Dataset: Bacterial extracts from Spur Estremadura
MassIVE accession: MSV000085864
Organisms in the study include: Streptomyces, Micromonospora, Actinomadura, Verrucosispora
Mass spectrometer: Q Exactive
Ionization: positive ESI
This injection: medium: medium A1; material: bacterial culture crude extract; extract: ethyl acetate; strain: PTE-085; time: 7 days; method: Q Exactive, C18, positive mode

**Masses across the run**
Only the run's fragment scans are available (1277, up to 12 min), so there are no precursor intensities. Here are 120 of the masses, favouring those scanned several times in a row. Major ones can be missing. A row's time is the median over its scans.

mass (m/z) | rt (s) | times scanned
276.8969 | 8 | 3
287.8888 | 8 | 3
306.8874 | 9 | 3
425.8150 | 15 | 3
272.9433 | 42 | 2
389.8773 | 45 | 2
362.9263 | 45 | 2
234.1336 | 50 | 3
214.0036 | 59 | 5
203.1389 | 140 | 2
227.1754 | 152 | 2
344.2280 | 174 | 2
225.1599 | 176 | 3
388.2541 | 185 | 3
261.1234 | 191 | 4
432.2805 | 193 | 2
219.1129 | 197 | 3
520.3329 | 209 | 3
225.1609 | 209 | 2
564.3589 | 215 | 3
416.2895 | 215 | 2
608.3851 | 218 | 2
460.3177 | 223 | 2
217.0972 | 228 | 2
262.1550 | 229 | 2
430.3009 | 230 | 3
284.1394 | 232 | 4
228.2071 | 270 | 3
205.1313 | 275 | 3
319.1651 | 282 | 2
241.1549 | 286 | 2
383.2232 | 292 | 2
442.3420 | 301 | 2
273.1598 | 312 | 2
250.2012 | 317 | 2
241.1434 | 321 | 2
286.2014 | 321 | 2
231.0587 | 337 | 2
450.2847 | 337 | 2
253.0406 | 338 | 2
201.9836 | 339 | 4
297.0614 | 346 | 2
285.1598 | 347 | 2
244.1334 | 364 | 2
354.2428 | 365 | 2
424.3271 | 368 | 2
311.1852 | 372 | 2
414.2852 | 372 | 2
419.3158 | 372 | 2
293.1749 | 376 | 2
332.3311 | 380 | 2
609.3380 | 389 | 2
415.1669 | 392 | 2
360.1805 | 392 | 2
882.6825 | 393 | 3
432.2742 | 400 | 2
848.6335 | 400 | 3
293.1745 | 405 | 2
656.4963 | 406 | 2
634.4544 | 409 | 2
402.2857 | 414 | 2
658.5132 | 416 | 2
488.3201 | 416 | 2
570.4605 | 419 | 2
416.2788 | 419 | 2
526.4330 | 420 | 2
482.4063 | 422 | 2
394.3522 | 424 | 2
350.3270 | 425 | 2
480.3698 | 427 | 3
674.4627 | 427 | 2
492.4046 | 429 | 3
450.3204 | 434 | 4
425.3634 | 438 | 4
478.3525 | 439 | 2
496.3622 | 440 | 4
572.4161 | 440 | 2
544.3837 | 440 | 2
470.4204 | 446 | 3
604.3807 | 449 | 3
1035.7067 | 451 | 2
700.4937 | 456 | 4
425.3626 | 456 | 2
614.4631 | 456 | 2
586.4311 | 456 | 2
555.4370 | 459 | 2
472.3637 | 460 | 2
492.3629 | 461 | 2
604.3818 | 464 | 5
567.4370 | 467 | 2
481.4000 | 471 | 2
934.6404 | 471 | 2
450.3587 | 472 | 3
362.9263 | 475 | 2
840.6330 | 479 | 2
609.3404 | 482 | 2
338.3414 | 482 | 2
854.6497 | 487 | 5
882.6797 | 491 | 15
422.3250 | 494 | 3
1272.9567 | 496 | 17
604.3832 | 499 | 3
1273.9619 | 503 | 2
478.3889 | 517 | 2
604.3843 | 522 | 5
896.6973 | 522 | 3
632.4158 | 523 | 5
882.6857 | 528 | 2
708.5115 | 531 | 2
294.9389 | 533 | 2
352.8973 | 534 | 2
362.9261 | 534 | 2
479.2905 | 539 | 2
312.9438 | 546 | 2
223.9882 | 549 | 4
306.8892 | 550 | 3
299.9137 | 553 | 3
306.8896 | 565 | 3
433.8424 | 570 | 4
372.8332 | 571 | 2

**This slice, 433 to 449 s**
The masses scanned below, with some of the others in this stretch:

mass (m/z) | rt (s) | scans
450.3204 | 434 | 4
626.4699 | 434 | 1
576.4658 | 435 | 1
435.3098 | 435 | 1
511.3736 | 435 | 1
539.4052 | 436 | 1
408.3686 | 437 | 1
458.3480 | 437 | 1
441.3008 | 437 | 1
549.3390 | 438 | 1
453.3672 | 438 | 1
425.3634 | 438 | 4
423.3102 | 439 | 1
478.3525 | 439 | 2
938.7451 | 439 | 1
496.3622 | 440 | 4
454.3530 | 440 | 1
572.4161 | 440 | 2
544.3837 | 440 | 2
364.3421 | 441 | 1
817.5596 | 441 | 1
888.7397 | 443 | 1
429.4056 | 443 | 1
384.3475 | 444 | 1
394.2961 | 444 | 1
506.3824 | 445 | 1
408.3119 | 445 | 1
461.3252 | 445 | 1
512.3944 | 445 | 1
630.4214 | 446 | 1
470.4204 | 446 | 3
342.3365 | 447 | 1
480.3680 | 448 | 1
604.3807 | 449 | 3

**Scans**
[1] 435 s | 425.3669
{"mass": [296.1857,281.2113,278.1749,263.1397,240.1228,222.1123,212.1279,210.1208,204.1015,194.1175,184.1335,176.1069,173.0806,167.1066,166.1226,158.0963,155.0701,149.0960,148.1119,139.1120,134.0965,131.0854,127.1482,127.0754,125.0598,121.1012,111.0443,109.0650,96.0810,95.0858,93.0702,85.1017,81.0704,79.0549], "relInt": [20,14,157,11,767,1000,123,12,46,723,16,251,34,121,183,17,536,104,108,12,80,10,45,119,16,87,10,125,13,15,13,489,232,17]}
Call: Small ions: 148.1119 C10H14N+, 134.0965 C9H12N+, 121.1012 C9H13+, 85.1017 C6H13+, 81.0704 C6H9+.

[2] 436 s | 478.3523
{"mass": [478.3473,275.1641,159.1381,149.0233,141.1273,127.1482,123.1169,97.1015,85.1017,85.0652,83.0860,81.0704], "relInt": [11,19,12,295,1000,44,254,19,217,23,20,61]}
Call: Best ion formula, uncertain: C28H48NO5+.
Peaks:
- 81.0704: C6H9+
- 85.1017: C6H13+
- 123.1169: C9H15+
- 127.1482: C9H19+
- 141.1273: C9H17O+
- 149.0233: C8H5O3+
- 478.3473: precursor

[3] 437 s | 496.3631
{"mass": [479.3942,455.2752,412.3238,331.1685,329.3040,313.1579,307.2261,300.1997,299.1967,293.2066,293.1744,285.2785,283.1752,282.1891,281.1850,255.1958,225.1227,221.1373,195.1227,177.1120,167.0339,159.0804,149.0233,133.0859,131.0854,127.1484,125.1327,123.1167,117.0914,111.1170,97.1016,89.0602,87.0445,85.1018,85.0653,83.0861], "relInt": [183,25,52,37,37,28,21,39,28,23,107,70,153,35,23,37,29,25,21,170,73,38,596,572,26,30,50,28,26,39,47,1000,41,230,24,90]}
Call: Small ions: 89.0602 C4H9O2+, 85.1018 C6H13+, 83.0861 C6H11+. Commonly read as 89.0602 (polyethylene glycol unit), though other structures fit.

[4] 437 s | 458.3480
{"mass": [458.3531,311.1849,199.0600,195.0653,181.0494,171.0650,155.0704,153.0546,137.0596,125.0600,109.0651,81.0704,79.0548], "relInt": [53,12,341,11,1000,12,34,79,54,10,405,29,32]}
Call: Ion formula C25H48NO6+; adduct and structure open.
Peaks:
- 109.0651: C7H9O+
- 137.0596: C8H9O2+
- 153.0546: C8H9O3+
- 181.0494: C9H9O4+
- 199.0600: C9H11O5+
- 458.3531: precursor

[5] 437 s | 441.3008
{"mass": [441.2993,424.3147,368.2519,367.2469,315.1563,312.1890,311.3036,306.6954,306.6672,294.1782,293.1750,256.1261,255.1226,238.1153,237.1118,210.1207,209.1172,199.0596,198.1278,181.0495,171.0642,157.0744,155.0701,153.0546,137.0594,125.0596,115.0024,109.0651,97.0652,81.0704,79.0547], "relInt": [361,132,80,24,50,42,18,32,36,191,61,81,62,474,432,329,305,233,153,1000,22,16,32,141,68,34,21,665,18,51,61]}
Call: Best ion formula, uncertain: C26H42NaO4+. A better scan would help confirm this.
Peaks:
- 79.0547: C6H7+
- 81.0704: C6H9+
- 109.0651: C7H9O+
- 137.0594: C8H9O2+
- 153.0546: C8H9O3+
- 181.0495: C9H9O4+
- 209.1172: C12H17O3+
- 237.1118: C13H17O4+
- 293.1750: C17H25O4+
- 315.1563: C17H24NaO4+
- 441.2993: precursor

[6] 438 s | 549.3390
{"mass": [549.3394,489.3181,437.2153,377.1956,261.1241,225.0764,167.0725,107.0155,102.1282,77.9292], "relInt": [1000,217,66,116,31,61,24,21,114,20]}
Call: Precursor loses C2H4O2 to 489.3181. Small ions: 102.1282 C6H16N+.

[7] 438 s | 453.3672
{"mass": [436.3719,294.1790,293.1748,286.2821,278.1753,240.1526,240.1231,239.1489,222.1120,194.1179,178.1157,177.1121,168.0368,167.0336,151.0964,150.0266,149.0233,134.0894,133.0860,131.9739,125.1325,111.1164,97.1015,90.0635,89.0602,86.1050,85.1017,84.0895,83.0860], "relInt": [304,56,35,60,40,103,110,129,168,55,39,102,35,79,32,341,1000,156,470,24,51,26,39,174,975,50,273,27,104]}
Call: Small ions: 125.1325 C9H17+, 89.0602 C4H9O2+, 85.1017 C6H13+, 83.0860 C6H11+. Commonly read as 89.0602 (polyethylene glycol unit), though other structures fit.

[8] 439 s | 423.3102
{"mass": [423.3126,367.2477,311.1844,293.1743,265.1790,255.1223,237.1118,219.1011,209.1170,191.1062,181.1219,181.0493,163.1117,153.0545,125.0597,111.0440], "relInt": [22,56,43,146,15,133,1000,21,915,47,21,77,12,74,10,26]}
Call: Likely formula C25H42O5 ([M+H]+, ion C25H43O5+).
Peaks:
- 153.0545: C8H9O3+
- 181.0493: C9H9O4+
- 191.1062: C12H15O2+
- 209.1170: C12H17O3+
- 237.1118: C13H17O4+
- 255.1223: C13H19O5+
- 293.1743: C17H25O4+
- 311.1844: C17H27O5+
- 367.2477: C21H35O5+ loss of C4H8
- 423.3126: precursor

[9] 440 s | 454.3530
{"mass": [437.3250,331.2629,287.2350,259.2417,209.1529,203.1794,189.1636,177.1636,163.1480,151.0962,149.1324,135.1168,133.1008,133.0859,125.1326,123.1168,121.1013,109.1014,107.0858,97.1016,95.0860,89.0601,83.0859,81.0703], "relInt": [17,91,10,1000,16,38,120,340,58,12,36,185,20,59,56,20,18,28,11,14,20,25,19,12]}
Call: Ion formula C26H48NO5+; adduct and structure open.
Peaks:
- 125.1326: C9H17+
- 135.1168: C10H15+
- 163.1480: C12H19+
- 177.1636: C13H21+
- 189.1636: C14H21+
- 259.2417: C19H31+

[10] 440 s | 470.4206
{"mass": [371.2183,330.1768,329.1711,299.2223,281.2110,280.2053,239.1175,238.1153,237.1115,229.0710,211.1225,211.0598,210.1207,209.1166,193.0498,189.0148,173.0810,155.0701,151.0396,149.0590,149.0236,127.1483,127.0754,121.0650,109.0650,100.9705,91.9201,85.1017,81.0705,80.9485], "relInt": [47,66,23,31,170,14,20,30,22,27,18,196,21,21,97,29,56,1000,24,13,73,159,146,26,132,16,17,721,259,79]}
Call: Likely formula C28H52O4 ([M+NH4]+, ion C28H56NO4+). Likely class: Fatty Acyls.
Ranked candidates for C28H52O4 [M+NH4]+:
- CC(C)CCCCCCCCOC(=O)C1CCCCC1C(=O)OCCCCCCC(C)C: 0.21
- bis(8-methylnonyl) cyclohexane-1,2-dicarboxylate, CC(C)CCCCCCCOC(=O)C1CCCCC1C(=O)OCCCCCCCC(C)C: 0.11
- 1-O-nonyl 2-O-undecyl cyclohexane-1,2-dicarboxylate, CCCCCCCCCCCOC(=O)C1CCCCC1C(=O)OCCCCCCCCC: 0.05
- CCCCCCCCCCCOC(=O)C1CCCCC1C(=O)OCCCCCCC(C)C: 0.04
- not listed: 0.59
Peaks:
- 81.0705: C6H9+
- 85.1017: C6H13+
- 109.0650: C7H9O+
- 127.0754: C7H11O2+
- 127.1483: C9H19+
- 155.0701: C8H11O3+
- 173.0810: C8H13O4+

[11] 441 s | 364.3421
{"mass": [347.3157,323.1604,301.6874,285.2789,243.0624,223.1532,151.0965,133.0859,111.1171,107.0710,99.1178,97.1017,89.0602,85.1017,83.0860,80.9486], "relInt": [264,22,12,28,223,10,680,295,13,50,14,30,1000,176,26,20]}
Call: Tentatively 2-[2-(2-tetradecoxyethoxy)ethoxy]ethanol, CCCCCCCCCCCCCCOCCOCCOCCO or a related isomer (C20H42O4, [M+NH4]+). Likely class: Organooxygen compounds.
Peaks:
- 85.1017: C6H13+
- 107.0710: C4H11O3+
- 151.0965: C6H15O4+
- 347.3157: C20H43O4+ loss of NH3

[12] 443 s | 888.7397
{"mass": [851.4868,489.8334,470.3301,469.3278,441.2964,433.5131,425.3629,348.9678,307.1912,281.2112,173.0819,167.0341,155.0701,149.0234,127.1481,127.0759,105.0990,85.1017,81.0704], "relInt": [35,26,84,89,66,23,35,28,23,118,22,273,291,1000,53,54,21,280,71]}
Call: Small ions: 127.1481 C9H19+, 85.1017 C6H13+, 81.0704 C6H9+.

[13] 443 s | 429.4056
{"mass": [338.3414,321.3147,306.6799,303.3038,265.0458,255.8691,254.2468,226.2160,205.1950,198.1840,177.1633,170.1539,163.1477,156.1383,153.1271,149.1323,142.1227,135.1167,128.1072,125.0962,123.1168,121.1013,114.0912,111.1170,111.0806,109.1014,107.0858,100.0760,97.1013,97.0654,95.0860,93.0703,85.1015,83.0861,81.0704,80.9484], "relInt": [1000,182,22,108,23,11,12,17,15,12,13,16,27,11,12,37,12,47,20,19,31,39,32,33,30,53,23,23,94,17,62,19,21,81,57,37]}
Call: Ion formula C25H53N2O3+; adduct and structure open.
Peaks:
- 81.0704: C6H9+
- 83.0861: C6H11+
- 95.0860: C7H11+
- 97.1013: C7H13+
- 109.1014: C8H13+
- 135.1167: C10H15+
- 303.3038: C22H39+
- 321.3147: C22H41O+
- 338.3414: C22H44NO+ loss of C3H9NO2

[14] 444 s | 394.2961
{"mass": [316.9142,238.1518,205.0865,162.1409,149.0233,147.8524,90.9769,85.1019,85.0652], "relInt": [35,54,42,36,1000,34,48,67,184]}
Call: Likely formula C23H36O4 ([M+NH4]+, ion C23H40NO4+). Likely class: Benzene and substituted derivatives.
Peaks:
- 85.0652: C5H9O+
- 85.1019: C6H13+
- 149.0233: C8H5O3+
- 205.0865: C12H13O3+

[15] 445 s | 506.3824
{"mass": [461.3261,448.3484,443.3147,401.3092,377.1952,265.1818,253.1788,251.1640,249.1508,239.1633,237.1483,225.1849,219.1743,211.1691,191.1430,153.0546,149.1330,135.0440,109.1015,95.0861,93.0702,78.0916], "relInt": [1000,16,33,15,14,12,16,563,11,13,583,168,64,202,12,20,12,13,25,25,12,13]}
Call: Likely formula C30H48O5 ([M+NH4]+, ion C30H52NO5+).
Peaks:
- 211.1691: C13H23O2+
- 219.1743: C15H23O+
- 225.1849: C14H25O2+
- 237.1483: C14H21O3+
- 251.1640: C15H23O3+
- 461.3261: C28H45O5+ loss of C2H7N

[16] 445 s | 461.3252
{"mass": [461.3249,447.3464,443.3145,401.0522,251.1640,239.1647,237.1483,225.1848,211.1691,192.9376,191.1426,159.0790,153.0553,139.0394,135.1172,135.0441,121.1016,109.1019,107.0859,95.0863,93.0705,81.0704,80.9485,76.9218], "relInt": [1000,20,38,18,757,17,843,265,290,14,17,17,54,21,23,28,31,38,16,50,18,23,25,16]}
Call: Best ion formula, uncertain: C20H49N2O7S+. This ion alone may not settle the call.
Peaks:
- 95.0863: C7H11+
- 109.1019: C8H13+
- 153.0553: C8H9O3+
- 211.1691: C13H23O2+
- 225.1848: C14H25O2+
- 237.1483: C14H21O3+
- 251.1640: C15H23O3+
- 461.3249: precursor

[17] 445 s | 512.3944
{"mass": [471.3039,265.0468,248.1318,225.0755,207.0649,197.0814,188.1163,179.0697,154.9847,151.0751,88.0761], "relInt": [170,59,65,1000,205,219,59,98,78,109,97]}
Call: Best ion formula, uncertain: C29H54NO6+.
Peaks:
- 88.0761: C4H10NO+
- 151.0751: C9H11O2+
- 179.0697: C10H11O3+
- 197.0814: C10H13O4+
- 207.0649: C11H11O4+
- 225.0755: C11H13O5+

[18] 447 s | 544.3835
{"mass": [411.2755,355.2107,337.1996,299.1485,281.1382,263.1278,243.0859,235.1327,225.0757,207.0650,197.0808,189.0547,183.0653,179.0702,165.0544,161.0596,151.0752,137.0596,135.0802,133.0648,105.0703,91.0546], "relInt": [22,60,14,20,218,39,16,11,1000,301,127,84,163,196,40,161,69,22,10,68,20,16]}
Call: Formula only (level 4): C31H55NO3S, [M+Na]+.
Peaks:
- 133.0648: C9H9O+
- 151.0752: C9H11O2+
- 161.0596: C10H9O2+
- 179.0702: C10H11O3+

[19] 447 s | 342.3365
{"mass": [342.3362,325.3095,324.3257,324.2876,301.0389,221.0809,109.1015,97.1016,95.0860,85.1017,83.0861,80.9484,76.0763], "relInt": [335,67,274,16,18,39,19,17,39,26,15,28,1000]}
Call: Tentatively N-(2-hydroxypropyl)octadecanamide, CCCCCCCCCCCCCCCCCC(=O)NCC(C)O or a related isomer (C21H43NO2, [M+H]+). Likely class: Fatty Acyls.
Peaks:
- 76.0763: C3H10NO+
- 324.3257: C21H42NO+ loss of H2O
- 325.3095: C21H41O2+ loss of NH3
- 342.3362: precursor

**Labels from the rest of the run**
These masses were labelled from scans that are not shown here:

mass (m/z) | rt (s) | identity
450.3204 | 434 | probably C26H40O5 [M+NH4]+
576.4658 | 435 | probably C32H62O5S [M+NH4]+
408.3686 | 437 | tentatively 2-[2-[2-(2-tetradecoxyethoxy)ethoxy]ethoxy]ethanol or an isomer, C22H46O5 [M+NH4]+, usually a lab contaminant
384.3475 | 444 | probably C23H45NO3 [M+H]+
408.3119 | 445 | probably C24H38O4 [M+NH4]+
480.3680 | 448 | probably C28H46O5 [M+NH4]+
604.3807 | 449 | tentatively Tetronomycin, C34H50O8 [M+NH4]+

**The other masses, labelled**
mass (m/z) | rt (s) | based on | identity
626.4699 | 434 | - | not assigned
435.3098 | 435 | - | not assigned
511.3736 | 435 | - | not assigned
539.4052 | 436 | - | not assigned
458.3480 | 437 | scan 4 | C25H48NO6+
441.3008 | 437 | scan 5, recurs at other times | tentatively C26H42NaO4+ (perhaps background, or a peak's tail)
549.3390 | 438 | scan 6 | not assigned
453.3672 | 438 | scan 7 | not assigned
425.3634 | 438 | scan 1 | not assigned
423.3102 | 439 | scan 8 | probably C25H42O5 [M+H]+
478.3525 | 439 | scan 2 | tentatively C28H48NO5+
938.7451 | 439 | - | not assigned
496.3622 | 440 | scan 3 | not assigned
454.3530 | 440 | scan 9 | C26H48NO5+
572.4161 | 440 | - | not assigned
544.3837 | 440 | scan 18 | probably C31H55NO3S [M+Na]+
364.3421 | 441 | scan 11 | tentatively 2-[2-(2-tetradecoxyethoxy)ethoxy]ethanol or an isomer, C20H42O4 [M+NH4]+, usually a lab contaminant
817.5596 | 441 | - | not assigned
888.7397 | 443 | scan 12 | not assigned
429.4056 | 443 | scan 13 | C25H53N2O3+
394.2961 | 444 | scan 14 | probably C23H36O4 [M+NH4]+
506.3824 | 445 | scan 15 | probably C30H48O5 [M+NH4]+
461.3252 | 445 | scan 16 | tentatively C20H49N2O7S+
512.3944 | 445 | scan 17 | tentatively C29H54NO6+
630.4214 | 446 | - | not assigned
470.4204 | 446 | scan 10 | probably C28H52O4 [M+NH4]+
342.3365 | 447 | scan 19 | tentatively N-(2-hydroxypropyl)octadecanamide or an isomer, C21H43NO2 [M+H]+